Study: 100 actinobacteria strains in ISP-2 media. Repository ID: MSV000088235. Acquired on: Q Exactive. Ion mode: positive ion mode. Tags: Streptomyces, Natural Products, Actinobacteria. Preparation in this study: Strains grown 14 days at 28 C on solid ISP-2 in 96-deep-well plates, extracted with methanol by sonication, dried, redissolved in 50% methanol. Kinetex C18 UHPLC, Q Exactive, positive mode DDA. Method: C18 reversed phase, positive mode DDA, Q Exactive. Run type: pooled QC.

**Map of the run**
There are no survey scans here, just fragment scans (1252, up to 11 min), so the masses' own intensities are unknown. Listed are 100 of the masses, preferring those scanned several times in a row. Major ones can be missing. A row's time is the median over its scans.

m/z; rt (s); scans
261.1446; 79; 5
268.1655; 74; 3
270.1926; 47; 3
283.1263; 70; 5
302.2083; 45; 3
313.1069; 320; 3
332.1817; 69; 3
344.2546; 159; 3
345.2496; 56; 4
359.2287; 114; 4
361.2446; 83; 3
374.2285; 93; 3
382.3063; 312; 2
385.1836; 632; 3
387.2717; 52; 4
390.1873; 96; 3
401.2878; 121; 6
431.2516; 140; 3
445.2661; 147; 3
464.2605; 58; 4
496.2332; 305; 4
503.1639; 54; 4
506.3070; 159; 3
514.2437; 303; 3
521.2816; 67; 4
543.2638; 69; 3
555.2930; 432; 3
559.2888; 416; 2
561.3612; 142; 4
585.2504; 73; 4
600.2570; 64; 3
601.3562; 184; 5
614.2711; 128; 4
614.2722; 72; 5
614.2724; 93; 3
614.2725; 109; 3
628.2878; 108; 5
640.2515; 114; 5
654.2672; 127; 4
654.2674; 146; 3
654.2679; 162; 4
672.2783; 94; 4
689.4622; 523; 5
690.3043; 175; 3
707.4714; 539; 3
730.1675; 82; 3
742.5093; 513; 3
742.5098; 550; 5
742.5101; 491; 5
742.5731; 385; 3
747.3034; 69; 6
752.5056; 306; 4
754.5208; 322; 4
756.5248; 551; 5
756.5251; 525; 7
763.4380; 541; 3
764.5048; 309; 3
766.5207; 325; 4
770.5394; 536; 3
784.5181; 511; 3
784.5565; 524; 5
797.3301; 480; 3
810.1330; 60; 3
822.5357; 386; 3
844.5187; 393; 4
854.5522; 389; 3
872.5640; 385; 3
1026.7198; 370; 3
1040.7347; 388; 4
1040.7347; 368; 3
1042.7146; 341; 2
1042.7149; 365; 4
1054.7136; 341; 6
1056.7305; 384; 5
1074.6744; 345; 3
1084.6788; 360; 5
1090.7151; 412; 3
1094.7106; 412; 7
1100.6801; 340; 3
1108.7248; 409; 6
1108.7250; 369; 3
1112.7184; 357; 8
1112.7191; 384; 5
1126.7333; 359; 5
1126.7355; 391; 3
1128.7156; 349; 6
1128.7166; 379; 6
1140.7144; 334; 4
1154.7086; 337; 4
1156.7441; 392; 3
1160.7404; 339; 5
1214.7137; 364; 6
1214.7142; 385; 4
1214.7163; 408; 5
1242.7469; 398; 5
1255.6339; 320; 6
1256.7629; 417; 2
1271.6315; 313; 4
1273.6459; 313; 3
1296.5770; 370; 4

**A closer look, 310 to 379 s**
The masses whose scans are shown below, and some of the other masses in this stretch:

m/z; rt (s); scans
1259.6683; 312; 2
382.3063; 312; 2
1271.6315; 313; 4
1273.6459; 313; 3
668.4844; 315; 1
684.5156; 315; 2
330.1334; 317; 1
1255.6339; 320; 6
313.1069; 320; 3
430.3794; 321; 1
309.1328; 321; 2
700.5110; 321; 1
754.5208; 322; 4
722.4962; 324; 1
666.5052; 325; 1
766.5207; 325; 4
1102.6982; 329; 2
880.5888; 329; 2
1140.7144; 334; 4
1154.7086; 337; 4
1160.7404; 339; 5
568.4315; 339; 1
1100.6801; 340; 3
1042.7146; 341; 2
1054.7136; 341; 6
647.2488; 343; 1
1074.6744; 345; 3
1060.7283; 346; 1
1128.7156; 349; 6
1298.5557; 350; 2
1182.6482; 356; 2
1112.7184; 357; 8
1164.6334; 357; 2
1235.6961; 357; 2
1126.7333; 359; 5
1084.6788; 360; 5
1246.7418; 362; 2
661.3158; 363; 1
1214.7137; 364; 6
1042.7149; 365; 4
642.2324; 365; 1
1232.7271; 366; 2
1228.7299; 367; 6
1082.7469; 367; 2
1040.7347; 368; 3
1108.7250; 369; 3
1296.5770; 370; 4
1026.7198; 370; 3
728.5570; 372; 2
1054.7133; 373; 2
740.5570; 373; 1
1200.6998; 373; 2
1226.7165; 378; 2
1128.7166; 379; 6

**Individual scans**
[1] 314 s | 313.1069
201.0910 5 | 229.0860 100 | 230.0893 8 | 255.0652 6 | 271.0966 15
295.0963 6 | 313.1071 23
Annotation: Ion formula C18H17O5+; adduct and structure open.
Peak assignments: 201.0910: C13H13O2+; 229.0860: C14H13O3+ loss of C4H4O2; 255.0652: C15H11O4+ loss of C3H6O; 271.0966: C16H15O4+ loss of C2H2O; 295.0963: C18H15O4+ loss of H2O; 313.1071: precursor

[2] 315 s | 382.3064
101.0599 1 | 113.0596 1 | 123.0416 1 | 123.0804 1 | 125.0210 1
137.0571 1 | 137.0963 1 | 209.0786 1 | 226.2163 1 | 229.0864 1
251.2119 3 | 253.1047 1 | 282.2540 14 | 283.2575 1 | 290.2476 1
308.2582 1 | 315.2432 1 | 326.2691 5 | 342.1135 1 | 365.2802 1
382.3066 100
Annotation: Likely formula C21H39N3O3 ([M+H]+, ion C21H40N3O3+).
Peak assignments: 101.0599: C5H9O2+; 113.0596: C6H9O2+; 123.0804: C8H11O+; 226.2163: C14H28NO+; 251.2119: C15H27N2O+; 282.2540: C16H32N3O+; 290.2476: C19H32NO+ loss of C2H8N2O2; 308.2582: C19H34NO2+ loss of C2H6N2O; 315.2432: C20H31N2O+; 326.2691: C19H36NO3+ loss of C2H4N2; 365.2802: C21H37N2O3+ loss of NH3; 382.3066: precursor

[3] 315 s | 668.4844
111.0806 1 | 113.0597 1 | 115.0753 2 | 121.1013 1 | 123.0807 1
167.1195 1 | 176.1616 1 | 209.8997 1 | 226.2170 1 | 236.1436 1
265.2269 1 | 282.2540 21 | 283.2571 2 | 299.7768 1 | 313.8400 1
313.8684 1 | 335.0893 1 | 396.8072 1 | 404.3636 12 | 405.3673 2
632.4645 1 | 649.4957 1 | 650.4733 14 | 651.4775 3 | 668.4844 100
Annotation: Formula C36H65N3O8 ([M+H]+), rings plus double bonds: 6. No structure assigned.
Peak assignments: 113.0597: C6H9O2+; 115.0753: C6H11O2+; 226.2170: C14H28NO+; 265.2269: C16H29N2O+; 282.2540: C16H32N3O+; 404.3636: C25H46N3O+; 632.4645: C36H62N3O6+ loss of 2 H2O; 650.4733: C36H64N3O7+ loss of H2O; 668.4844: precursor

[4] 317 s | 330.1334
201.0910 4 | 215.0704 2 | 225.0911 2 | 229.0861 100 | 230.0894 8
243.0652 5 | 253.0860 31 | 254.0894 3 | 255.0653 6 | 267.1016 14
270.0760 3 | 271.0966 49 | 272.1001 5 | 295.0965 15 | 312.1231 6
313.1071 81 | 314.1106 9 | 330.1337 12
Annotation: Ion formula C18H20NO5+; adduct and structure open.
Peak assignments: 229.0861: C14H13O3+; 243.0652: C14H11O4+ loss of C4H9NO; 253.0860: C16H13O3+ loss of C2H7NO2; 255.0653: C15H11O4+ loss of C3H9NO; 267.1016: C17H15O3+ loss of CH5NO2; 271.0966: C16H15O4+ loss of C2H5NO; 295.0965: C18H15O4+ loss of H2O + NH3; 312.1231: C18H18NO4+ loss of H2O; 313.1071: C18H17O5+ loss of NH3; 330.1337: precursor

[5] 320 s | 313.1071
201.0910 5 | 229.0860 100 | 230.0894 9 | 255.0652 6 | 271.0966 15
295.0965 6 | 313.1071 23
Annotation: Ion formula C18H17O5+; adduct and structure open.
Peak assignments: 201.0910: C13H13O2+; 229.0860: C14H13O3+ loss of C4H4O2; 255.0652: C15H11O4+ loss of C3H6O; 271.0966: C16H15O4+ loss of C2H2O; 295.0965: C18H15O4+ loss of H2O; 313.1071: precursor

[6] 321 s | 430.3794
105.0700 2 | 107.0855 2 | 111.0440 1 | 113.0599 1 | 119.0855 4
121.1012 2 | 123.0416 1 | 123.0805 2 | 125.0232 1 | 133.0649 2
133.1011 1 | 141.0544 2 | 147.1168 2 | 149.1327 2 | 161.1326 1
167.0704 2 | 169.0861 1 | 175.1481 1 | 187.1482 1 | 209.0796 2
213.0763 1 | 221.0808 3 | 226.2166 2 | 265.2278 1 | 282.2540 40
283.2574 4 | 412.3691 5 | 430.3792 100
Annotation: Best ion formula, uncertain: C27H48N3O+.
Peak assignments: 105.0700: C8H9+; 107.0855: C8H11+; 119.0855: C9H11+; 123.0805: C8H11O+; 133.0649: C9H9O+; 147.1168: C11H15+; 226.2166: C14H28NO+; 282.2540: C16H32N3O+; 412.3691: C27H46N3+ loss of H2O; 430.3792: precursor

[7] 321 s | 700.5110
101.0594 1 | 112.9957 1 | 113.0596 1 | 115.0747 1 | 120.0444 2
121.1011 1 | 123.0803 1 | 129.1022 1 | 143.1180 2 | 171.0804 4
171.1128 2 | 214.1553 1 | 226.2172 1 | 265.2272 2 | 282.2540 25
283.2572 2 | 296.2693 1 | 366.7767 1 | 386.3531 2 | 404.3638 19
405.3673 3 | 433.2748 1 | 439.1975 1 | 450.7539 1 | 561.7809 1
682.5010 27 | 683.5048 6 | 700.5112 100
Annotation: Losses from the precursor: H2O to 682.5010. Low-mass fragments fit 171.1128 C8H15N2O2+, 143.1180 C7H15N2O+. Ranked ion formulas (unconfirmed): C37H70N3O9+, score 0.42.

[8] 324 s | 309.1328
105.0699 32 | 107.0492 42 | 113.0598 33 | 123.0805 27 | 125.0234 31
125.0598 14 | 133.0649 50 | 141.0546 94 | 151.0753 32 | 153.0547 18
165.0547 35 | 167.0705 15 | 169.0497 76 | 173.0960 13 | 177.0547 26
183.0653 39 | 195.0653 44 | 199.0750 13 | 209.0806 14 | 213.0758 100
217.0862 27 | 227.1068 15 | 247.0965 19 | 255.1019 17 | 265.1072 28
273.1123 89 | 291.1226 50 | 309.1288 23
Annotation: Best ion formula, uncertain: C16H21O6+.
Peak assignments: 105.0699: C8H9+; 107.0492: C7H7O+; 113.0598: C6H9O2+; 123.0805: C8H11O+; 125.0234: C6H5O3+; 125.0598: C7H9O2+; 133.0649: C9H9O+; 141.0546: C7H9O3+; 151.0753: C9H11O2+; 153.0547: C8H9O3+; 165.0547: C9H9O3+; 167.0705: C9H11O3+; 169.0497: C8H9O4+; 173.0960: C12H13O+; 177.0547: C10H9O3+; 183.0653: C9H11O4+; 195.0653: C10H11O4+; 199.0750: C13H11O2+; 209.0806: C11H13O4+; 213.0758: C10H13O5+ loss of C6H8O; 217.0862: C13H13O3+ loss of C3H8O3; 227.1068: C15H15O2+; 247.0965: C14H15O4+ loss of C2H6O2; 255.1019: C16H15O3+ loss of 3 H2O; 265.1072: C14H17O5+ loss of C2H4O; 273.1123: C16H17O4+ loss of 2 H2O; 291.1226: C16H19O5+ loss of H2O

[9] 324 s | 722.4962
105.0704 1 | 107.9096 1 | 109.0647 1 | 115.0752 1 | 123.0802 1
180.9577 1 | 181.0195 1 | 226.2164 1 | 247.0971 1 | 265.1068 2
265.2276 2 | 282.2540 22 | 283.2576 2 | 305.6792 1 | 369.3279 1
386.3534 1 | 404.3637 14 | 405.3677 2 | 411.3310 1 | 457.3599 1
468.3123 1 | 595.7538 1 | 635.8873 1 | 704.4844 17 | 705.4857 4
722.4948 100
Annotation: Losses from the precursor: H2O to 704.4844. Low-mass fragments fit 105.0704 C8H9+.

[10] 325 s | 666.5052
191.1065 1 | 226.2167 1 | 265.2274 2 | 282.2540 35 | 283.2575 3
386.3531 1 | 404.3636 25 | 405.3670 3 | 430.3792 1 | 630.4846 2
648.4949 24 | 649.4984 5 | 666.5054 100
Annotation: Formula only (level 4): ion C37H68N3O7+; adduct uncertain.
Peak assignments: 265.2274: C16H29N2O+; 282.2540: C16H32N3O+; 404.3636: C25H46N3O+; 630.4846: C37H64N3O5+ loss of 2 H2O; 648.4949: C37H66N3O6+ loss of H2O; 666.5054: precursor

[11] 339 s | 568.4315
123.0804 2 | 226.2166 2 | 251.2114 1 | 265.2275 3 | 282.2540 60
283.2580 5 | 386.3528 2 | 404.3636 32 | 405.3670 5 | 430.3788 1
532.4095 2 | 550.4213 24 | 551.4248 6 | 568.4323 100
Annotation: Best ion formula, uncertain: C31H58N3O6+.
Peak assignments: 265.2275: C16H29N2O+; 282.2540: C16H32N3O+; 386.3528: C25H44N3+; 404.3636: C25H46N3O+; 550.4213: C31H56N3O5+ loss of H2O; 568.4323: precursor

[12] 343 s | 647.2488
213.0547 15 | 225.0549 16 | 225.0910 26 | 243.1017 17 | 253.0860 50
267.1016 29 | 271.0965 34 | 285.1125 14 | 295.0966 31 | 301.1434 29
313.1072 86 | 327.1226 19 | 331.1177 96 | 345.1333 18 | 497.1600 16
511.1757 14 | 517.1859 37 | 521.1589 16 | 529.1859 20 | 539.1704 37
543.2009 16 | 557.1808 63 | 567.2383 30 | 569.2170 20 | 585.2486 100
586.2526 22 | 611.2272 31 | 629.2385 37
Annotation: Likely formula C36H38O11 ([M+H]+, ion C36H39O11+).
Peak assignments: 213.0547: C13H9O3+; 225.0549: C14H9O3+; 225.0910: C15H13O2+; 243.1017: C15H15O3+; 253.0860: C16H13O3+; 267.1016: C17H15O3+; 271.0965: C16H15O4+; 285.1125: C17H17O4+; 295.0966: C18H15O4+; 301.1434: C18H21O4+; 313.1072: C18H17O5+; 327.1226: C19H19O5+; 331.1177: C18H19O6+; 345.1333: C19H21O6+; 497.1600: C30H25O7+; 511.1757: C31H27O7+; 517.1859: C30H29O8+; 529.1859: C31H29O8+; 543.2009: C32H31O8+; 557.1808: C32H29O9+ loss of C4H10O2; 567.2383: C35H35O7+ loss of CH4O4; 569.2170: C34H33O8+ loss of C2H6O3; 585.2486: C35H37O8+ loss of CH2O3; 611.2272: C36H35O9+ loss of 2 H2O; 629.2385: C36H37O10+ loss of H2O

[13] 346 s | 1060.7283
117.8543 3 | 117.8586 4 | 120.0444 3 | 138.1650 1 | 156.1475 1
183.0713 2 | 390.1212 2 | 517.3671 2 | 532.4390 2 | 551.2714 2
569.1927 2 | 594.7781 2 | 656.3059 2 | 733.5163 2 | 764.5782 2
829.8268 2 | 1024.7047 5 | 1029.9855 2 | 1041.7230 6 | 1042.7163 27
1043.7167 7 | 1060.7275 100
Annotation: Losses from the precursor: H2O to 1042.7163, 2 H2O to 1024.7047.

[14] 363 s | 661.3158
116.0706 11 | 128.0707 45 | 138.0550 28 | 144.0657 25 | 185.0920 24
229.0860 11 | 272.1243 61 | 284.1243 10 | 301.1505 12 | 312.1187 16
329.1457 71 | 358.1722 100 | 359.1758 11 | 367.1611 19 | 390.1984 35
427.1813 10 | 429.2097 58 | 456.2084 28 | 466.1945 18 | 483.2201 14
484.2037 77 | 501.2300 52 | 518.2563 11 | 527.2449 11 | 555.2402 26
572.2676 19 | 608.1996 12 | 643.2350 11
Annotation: Likely formula C26H44N8O12 ([M+H]+, ion C26H45N8O12+). Class: Carboxylic acids and derivatives.
Peak assignments: 116.0706: C5H10NO2+; 128.0707: C6H10NO2+; 138.0550: C7H8NO2+; 144.0657: C6H10NO3+; 185.0920: C8H13N2O3+; 229.0860: C14H13O3+; 272.1243: C11H18N3O5+; 284.1243: C12H18N3O5+; 312.1187: C13H18N3O6+; 466.1945: C20H28N5O8+; 484.2037: C20H30N5O9+; 501.2300: C20H33N6O9+; 518.2563: C20H36N7O9+; 527.2449: C22H35N6O9+; 555.2402: C23H35N6O10+; 572.2676: C23H38N7O10+ loss of C3H7NO2

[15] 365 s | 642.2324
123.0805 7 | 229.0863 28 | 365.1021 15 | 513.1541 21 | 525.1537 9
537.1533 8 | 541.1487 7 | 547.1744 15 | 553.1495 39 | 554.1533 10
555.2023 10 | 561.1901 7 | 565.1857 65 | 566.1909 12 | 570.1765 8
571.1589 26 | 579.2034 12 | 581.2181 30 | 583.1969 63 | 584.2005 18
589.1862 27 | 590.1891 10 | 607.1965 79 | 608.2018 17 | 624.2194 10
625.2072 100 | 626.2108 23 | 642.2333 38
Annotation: Losses from the precursor: NH3 to 625.2072, H2O + NH3 to 607.1965. Low-mass fragments fit 123.0805 C8H11O+.

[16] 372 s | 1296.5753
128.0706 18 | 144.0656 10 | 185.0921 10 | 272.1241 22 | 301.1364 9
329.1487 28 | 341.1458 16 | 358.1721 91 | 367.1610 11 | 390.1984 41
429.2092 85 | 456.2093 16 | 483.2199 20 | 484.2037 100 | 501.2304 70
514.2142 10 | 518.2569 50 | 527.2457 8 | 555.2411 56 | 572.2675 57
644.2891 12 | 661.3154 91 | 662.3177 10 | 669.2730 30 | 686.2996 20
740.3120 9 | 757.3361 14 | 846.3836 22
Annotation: Low-mass fragments fit 144.0656 C6H10NO3+, 128.0706 C6H10NO2+.

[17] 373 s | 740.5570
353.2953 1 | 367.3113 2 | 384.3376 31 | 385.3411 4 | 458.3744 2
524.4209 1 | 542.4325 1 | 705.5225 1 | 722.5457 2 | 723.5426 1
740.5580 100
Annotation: Ranked ion formulas (unconfirmed): C44H74N3O6+, score 0.20.

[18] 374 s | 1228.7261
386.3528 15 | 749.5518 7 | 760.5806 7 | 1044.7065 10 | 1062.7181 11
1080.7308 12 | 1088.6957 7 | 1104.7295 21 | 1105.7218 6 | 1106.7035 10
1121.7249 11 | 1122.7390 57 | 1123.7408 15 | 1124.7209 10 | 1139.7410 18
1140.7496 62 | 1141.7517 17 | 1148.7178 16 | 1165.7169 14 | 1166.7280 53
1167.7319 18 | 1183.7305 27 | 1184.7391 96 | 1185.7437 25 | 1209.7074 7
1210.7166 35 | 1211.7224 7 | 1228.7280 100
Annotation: Likely formula C62H105N3O21 ([M+H]+, ion C62H106N3O21+). A better scan would help confirm this.
Structure candidates for C62H105N3O21 [M+H]+, most likely first: 19-O-malonylniphimycin, CNC(=N)NCCCC=CCCCC(C)CC(C)C1OC(=O)C(C)C(O)C=CC(C)C(O)CC(O)C(C)C(O)CCC(C)C(O)CC2(O)OC(CC(OC(=O)CC(=O)O)CC(O)CC(O)C(C)C(O)C=CC=CC1C)CC(OC(=O)CC(=O)O)C2O (0.11); Niphimycin D, CN=C(N)NCCCC=CCCCC(C)CC(C)C1OC(=O)C(C)C(O)C=CC(C)C(O)CC(O)C(C)C(O)CCC(C)C(O)CC2(O)OC(CC(O)CC(OC(=O)CC(=O)O)CC(O)C(C)C(O)C=CC=CC1C)CC(OC(=O)CC(=O)O)C2O (0.06); Niphimycin E, CNC(=N)NCCCC=CCCCC(C)CC(C)C1OC(=O)C(C)C(O)C=CC(C)C(O)CC(O)C(C)C(O)CCC(C)C(OC(=O)CC(=O)O)CC2(O)OC(CC(OC(=O)CC(=O)O)CC(O)CC(O)C(C)C(O)C=CC=CC1C)CC(O)C2O (0.03); other (0.80)
Peak assignments: 386.3528: C25H44N3+; 749.5518: C39H77N2O11+; 1080.7308: C58H102N3O15+; 1104.7295: C60H102N3O15+; 1106.7035: C60H100NO17+; 1121.7249: C61H103NO17+•; 1122.7390: C60H104N3O16+; 1124.7209: C59H102N3O17+; 1139.7410: C60H105N3O17+•; 1140.7496: C60H106N3O17+ loss of C2O4; 1183.7305: C61H105N3O19+•; 1184.7391: C61H106N3O19+ loss of CO2; 1210.7166: C62H104N3O20+ loss of H2O; 1228.7280: precursor

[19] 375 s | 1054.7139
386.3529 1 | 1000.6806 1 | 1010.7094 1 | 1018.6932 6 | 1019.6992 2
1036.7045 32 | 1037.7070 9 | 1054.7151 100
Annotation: Losses from the precursor: H2O to 1036.7045, 2 H2O to 1018.6932.

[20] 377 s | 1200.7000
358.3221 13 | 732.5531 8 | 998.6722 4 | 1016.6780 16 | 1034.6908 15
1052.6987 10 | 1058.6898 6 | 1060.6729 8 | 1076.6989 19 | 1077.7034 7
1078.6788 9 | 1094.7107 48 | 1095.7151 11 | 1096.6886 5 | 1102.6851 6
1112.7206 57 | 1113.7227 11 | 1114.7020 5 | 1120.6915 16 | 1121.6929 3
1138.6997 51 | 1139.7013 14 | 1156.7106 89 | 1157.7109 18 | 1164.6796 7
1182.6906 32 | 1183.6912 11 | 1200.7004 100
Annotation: Best ion formula, uncertain: C60H102N3O21+.
Peak assignments: 358.3221: C23H40N3+; 732.5531: C42H74N3O7+; 998.6722: C49H96N3O17+; 1016.6780: C56H94N3O13+; 1052.6987: C56H98N3O15+; 1058.6898: C58H96N3O14+; 1076.6989: C58H98N3O15+; 1078.6788: C57H96N3O16+; 1094.7107: C58H100N3O16+; 1096.6886: C57H98N3O17+; 1112.7206: C58H102N3O17+ loss of C2O4; 1114.7020: C57H100N3O18+ loss of C3H2O3; 1120.6915: C59H98N3O17+ loss of CH4O4; 1138.6997: C59H100N3O18+ loss of CH2O3; 1156.7106: C59H102N3O19+ loss of CO2; 1164.6796: C60H98N3O19+ loss of 2 H2O; 1182.6906: C60H100N3O20+ loss of H2O; 1200.7004: precursor

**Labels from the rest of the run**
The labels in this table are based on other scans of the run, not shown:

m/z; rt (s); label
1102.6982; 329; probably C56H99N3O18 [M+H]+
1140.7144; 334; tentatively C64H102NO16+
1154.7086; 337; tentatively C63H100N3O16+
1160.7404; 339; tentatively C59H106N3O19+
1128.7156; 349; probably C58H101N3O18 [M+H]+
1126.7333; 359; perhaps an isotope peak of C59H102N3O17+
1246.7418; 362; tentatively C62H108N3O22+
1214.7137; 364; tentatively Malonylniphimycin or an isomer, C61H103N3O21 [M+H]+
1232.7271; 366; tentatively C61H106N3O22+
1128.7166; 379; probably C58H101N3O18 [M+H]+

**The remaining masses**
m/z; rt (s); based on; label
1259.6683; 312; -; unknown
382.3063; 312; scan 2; probably C21H39N3O3 [M+H]+
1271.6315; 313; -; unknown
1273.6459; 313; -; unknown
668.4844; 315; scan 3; probably C36H65N3O8 [M+H]+
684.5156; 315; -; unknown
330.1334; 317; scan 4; C18H20NO5+
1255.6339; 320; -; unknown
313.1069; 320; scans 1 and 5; C18H17O5+
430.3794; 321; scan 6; tentatively C27H48N3O+
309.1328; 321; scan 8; tentatively C16H21O6+
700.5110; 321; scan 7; unknown
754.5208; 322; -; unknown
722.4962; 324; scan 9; unknown
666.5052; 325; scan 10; C37H68N3O7+
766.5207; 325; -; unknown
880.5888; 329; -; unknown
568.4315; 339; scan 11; tentatively C31H58N3O6+
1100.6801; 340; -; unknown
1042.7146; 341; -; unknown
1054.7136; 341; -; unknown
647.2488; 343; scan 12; probably C36H38O11 [M+H]+
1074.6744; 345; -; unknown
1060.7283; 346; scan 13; unknown
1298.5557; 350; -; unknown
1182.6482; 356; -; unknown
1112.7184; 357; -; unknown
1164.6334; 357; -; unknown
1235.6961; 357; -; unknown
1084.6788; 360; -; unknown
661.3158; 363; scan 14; probably C26H44N8O12 [M+H]+
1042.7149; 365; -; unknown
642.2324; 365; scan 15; unknown
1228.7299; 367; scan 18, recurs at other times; probably C62H105N3O21 [M+H]+ (perhaps background, or a peak's tail)
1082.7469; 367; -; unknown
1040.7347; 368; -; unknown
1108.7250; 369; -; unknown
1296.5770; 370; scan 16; unknown
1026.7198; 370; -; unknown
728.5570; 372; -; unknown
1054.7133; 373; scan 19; unknown
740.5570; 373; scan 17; unknown
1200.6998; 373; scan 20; tentatively C60H102N3O21+
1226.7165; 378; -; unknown